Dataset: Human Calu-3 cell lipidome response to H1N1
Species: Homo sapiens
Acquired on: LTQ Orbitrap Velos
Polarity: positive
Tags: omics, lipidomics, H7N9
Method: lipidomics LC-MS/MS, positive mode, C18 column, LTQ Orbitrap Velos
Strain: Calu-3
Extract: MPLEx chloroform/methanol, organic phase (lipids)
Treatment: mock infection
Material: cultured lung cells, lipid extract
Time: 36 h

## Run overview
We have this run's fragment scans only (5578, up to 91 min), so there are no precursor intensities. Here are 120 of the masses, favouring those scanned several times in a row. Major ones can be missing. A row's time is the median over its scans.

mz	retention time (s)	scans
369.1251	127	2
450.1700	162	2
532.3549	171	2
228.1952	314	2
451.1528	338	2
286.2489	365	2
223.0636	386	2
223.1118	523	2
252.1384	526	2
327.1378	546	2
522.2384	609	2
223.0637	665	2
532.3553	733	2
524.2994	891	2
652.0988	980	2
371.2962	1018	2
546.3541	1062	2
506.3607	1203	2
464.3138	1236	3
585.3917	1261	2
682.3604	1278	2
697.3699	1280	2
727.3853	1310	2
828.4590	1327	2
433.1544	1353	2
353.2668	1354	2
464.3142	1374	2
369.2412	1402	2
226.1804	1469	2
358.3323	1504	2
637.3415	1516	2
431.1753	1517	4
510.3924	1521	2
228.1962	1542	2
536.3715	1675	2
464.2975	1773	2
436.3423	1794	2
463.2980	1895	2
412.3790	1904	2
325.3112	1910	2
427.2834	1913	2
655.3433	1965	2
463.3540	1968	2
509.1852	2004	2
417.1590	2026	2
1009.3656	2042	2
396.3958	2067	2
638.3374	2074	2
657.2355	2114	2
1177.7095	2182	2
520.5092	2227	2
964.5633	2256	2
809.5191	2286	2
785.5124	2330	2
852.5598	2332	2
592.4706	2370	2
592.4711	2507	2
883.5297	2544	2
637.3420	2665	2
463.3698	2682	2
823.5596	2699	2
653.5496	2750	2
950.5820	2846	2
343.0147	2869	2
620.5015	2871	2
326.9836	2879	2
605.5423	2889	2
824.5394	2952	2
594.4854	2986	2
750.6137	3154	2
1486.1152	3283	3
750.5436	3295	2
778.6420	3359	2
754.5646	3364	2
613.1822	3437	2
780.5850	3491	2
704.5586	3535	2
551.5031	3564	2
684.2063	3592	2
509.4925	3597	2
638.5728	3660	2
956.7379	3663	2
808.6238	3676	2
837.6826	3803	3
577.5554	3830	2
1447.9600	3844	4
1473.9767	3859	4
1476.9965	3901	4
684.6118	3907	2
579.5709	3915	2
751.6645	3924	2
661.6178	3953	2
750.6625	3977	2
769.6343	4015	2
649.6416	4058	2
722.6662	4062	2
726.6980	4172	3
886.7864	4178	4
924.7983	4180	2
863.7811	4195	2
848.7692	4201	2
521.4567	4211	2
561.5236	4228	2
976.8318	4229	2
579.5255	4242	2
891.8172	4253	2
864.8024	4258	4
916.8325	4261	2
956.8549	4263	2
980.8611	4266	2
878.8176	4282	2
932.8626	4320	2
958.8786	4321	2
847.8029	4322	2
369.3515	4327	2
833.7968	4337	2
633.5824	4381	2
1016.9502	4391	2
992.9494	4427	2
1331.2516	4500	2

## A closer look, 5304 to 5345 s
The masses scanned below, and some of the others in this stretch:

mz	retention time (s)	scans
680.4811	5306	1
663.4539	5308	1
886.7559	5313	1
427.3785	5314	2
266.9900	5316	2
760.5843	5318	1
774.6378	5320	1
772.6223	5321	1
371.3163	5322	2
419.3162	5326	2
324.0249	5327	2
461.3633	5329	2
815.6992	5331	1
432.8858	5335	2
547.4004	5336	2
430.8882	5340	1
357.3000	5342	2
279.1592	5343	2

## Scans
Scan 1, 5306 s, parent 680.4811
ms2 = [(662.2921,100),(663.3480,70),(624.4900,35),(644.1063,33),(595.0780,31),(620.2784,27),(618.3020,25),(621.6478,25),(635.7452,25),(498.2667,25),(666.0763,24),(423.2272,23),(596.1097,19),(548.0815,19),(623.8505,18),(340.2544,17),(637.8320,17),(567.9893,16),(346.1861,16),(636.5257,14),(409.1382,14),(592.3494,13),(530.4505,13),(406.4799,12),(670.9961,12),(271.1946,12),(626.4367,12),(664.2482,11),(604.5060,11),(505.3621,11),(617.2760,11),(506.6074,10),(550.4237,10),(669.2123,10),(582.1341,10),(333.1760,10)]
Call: Tentative composition C42H67NO4P+. This ion alone may not settle the call.

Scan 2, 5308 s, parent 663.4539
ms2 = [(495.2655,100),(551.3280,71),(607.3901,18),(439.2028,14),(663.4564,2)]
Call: [M+H]+ of C42H63O4P, probably Tris(2,4-di-tert-butylphenyl)phosphate, CC(C)(C)c1ccc(OP(=O)(Oc2ccc(C(C)(C)C)cc2C(C)(C)C)Oc2ccc(C(C)(C)C)cc2C(C)(C)C)c(C(C)(C)C)c1. Confidence 0.80. Likely class: Organic phosphoric acids and derivatives.
Ranked candidates for C42H63O4P [M+H]+:
  Tris(2,4-di-tert-butylphenyl)phosphate, CC(C)(C)c1ccc(OP(=O)(Oc2ccc(C(C)(C)C)cc2C(C)(C)C)Oc2ccc(C(C)(C)C)cc2C(C)(C)C)c(C(C)(C)C)c1: 0.80
  tris(3,5-ditert-butylphenyl) phosphate, CC(C)(C)c1cc(OP(=O)(Oc2cc(C(C)(C)C)cc(C(C)(C)C)c2)Oc2cc(C(C)(C)C)cc(C(C)(C)C)c2)cc(C(C)(C)C)c1: 0.04
  something else: 0.16
Peaks:
  663.4564 precursor
  607.3901 C38H56O4P+ (C4H8 lost)
  551.3280 C34H48O4P+
  495.2655 C30H40O4P+
  439.2028 C26H32O4P+

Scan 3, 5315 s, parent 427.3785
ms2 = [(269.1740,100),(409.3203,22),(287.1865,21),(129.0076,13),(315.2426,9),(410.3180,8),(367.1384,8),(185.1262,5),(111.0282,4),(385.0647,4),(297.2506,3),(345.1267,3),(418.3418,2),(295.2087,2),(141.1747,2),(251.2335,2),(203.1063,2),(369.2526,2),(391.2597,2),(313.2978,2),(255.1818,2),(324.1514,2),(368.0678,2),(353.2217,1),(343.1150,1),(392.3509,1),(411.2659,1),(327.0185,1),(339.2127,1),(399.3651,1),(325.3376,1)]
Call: Ion formula C26H51O4+; adduct and structure open. This scan alone may not settle the call. Some main peaks are unassigned, so the spectrum may be mixed.

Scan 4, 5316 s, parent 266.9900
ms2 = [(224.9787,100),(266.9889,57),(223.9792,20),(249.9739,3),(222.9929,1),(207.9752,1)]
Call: Reads as inorganic or metal-containing ion. Confidence 0.80.

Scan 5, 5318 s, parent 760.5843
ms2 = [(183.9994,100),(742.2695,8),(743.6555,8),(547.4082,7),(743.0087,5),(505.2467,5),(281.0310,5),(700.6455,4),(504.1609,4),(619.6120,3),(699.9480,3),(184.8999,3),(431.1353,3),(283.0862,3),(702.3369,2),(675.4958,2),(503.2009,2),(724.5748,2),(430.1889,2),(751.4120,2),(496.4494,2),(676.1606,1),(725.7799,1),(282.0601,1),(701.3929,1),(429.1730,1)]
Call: Tentative composition C42H83NO8P+.

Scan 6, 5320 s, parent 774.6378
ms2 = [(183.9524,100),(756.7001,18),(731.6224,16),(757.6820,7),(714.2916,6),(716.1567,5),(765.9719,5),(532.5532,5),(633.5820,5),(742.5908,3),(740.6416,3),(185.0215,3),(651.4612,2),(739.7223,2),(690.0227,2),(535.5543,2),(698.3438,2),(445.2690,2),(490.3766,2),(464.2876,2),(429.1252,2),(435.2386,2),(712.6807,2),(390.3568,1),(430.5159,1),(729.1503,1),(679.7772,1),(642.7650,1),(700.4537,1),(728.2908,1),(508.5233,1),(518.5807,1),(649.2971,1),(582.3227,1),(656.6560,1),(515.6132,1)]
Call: Tentative composition C44H89NO7P+.

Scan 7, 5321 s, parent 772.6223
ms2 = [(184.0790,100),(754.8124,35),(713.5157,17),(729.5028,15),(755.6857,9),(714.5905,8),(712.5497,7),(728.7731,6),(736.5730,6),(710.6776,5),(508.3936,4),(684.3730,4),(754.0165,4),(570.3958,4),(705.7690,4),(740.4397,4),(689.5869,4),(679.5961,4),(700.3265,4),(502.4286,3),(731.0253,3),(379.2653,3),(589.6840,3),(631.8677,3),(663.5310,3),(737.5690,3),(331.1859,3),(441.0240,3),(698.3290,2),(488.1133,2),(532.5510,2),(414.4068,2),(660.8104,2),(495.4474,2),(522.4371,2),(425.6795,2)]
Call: Tentative composition C44H87NO7P+.

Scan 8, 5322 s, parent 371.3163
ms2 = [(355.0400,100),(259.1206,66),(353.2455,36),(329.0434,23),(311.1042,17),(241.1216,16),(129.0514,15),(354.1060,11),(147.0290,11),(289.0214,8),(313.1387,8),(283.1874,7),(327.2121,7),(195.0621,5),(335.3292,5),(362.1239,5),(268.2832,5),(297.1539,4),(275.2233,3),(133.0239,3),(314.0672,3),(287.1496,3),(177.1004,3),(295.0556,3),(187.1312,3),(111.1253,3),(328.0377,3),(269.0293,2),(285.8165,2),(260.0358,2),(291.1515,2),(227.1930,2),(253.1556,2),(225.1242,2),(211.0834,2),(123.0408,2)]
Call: Ion formula C22H43O4+; adduct and structure open. This scan alone may not settle the call. Some main peaks are unassigned, so the spectrum may be mixed.

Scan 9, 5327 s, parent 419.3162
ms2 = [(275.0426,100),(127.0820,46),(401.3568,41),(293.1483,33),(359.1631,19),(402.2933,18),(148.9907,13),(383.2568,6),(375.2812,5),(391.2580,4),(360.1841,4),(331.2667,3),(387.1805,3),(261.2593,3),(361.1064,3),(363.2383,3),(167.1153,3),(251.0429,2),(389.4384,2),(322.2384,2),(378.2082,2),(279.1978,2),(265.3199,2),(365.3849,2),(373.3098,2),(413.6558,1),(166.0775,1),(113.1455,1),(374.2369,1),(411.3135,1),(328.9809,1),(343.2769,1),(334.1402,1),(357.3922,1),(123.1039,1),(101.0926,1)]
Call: Tentative composition C26H43O4+. This scan alone may not settle the call. Some main peaks are unassigned, so the spectrum may be mixed.

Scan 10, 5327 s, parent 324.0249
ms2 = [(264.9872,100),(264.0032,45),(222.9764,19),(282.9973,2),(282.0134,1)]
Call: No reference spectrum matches. Ranked ion formulas (unconfirmed): C8H16KNO8P+, score 0.44. Losses from the precursor: C2H4O2 to 264.0032.

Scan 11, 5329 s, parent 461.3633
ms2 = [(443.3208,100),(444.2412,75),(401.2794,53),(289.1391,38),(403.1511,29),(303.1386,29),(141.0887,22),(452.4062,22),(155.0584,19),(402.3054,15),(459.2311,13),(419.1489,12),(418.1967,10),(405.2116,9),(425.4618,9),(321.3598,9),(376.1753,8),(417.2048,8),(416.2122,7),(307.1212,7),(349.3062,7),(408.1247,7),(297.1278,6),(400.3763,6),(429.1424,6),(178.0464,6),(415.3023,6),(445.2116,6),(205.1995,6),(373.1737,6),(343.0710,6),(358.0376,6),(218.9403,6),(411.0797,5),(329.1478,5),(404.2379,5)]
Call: Tentative composition C29H49O4+. This scan alone may not settle the call. Some main peaks are unassigned, so the spectrum may be mixed.

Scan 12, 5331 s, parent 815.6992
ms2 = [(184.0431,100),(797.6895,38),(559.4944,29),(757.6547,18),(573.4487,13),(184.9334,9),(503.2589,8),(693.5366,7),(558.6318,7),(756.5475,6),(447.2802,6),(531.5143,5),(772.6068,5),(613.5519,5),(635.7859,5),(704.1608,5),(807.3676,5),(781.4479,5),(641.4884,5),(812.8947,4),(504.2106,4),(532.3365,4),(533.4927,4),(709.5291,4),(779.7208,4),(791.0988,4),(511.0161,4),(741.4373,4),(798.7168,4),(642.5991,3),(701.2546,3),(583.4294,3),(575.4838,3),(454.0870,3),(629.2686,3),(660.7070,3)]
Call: Tentative composition C47H96N2O6P+. Confidence 0.53.
Peaks:
  797.6895 C47H94N2O5P+ (H2O lost)
  531.5143 C36H67O2+

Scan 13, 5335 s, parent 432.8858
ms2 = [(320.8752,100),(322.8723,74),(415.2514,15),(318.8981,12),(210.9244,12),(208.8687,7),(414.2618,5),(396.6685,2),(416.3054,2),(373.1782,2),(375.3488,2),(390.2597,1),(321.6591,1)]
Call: Reads as inorganic or metal-containing ion. Confidence 0.65.

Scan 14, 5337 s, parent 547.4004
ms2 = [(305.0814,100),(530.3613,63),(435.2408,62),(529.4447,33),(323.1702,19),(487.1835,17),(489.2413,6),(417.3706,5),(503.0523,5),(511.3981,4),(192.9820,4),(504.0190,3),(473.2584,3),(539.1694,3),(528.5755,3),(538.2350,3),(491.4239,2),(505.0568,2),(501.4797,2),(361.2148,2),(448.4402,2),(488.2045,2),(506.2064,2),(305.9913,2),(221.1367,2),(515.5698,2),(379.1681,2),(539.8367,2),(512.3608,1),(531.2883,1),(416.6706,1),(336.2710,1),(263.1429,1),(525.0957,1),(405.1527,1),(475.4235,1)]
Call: Ion formula C33H55O6+; adduct and structure open. This scan alone may not settle the call. Some main peaks are unassigned, so the spectrum may be mixed.

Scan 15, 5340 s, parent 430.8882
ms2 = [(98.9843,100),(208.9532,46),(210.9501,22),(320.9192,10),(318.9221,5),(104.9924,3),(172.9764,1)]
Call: Reads as inorganic or metal-containing ion. Confidence 0.80.

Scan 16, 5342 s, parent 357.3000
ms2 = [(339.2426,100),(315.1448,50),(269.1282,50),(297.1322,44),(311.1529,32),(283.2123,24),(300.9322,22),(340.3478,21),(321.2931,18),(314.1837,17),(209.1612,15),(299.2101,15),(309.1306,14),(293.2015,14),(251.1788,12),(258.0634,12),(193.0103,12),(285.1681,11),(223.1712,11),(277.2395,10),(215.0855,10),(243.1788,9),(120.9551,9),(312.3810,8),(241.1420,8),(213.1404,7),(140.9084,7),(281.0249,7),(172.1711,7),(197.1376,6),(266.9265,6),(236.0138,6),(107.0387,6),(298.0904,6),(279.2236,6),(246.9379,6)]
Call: Tentative composition C21H41O4+. This scan alone may not settle the call.

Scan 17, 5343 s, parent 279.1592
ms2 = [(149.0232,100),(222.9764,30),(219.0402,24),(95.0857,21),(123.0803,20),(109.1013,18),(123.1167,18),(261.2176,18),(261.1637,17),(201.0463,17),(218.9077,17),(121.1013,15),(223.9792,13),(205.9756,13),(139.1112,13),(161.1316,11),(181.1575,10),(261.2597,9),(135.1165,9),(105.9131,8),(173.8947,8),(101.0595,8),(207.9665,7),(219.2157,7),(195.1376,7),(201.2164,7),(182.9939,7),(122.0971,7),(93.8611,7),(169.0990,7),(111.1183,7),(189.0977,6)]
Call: C16H23O4+; most likely C16H22O4 as [M+H]+. No structure assigned. Confidence 0.81. Likely class: Benzene and substituted derivatives.
Ranked candidates for C16H22O4 [M+H]+:
  Dibutyl phthalate, CCCCOC(=O)c1ccccc1C(=O)OCCCC: 0.09
  Octyl hydrogen phthalate, CCCCCCCCOC(=O)c1ccccc1C(=O)O: 0.04
  something else: 0.87
Peaks:
  195.1376 C12H19O2+ (C4H4O2 lost)
  161.1316 C12H17+
  149.0232 C8H5O3+
  139.1112 C9H15O+
  135.1165 C10H15+
  123.1167 C9H15+
  123.0803 C8H11O+
  121.1013 C9H13+
  109.1013 C8H13+
  101.0595 C5H9O2+
  95.0857 C7H11+

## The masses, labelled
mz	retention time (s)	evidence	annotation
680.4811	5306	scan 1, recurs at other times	tentatively C42H67NO4P+ (perhaps background, or a peak's tail)
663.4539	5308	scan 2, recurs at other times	likely Tris(2,4-di-tert-butylphenyl)phosphate, C42H63O4P [M+H]+, usually a lab contaminant (perhaps background, or a peak's tail)
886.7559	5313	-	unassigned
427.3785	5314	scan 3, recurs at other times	probably C26H51O4+ (the spectrum may be mixed) (perhaps background, or a peak's tail)
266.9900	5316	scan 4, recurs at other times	probably an inorganic or metal-containing ion (perhaps background, or a peak's tail)
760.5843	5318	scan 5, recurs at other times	tentatively C42H83NO8P+ (perhaps background, or a peak's tail)
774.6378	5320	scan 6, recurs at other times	tentatively C44H89NO7P+ (perhaps background, or a peak's tail)
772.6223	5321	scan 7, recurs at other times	tentatively C44H87NO7P+ (perhaps background, or a peak's tail)
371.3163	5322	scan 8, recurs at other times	probably C22H43O4+ (the spectrum may be mixed) (perhaps background, or a peak's tail)
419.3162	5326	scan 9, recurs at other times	tentatively C26H43O4+ (the spectrum may be mixed) (perhaps background, or a peak's tail)
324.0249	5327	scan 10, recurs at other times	unassigned (perhaps background, or a peak's tail)
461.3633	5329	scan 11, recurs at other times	tentatively C29H49O4+ (the spectrum may be mixed) (perhaps background, or a peak's tail)
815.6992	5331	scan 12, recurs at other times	tentatively C47H96N2O6P+ (perhaps background, or a peak's tail)
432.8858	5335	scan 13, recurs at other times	probably an inorganic or metal-containing ion (perhaps background, or a peak's tail)
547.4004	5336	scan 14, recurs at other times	probably C33H55O6+ (the spectrum may be mixed) (perhaps background, or a peak's tail)
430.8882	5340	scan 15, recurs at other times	probably an inorganic or metal-containing ion (perhaps background, or a peak's tail)
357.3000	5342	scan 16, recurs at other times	tentatively C21H41O4+ (perhaps background, or a peak's tail)
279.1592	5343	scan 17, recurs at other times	probably C16H22O4 [M+H]+ (perhaps background, or a peak's tail)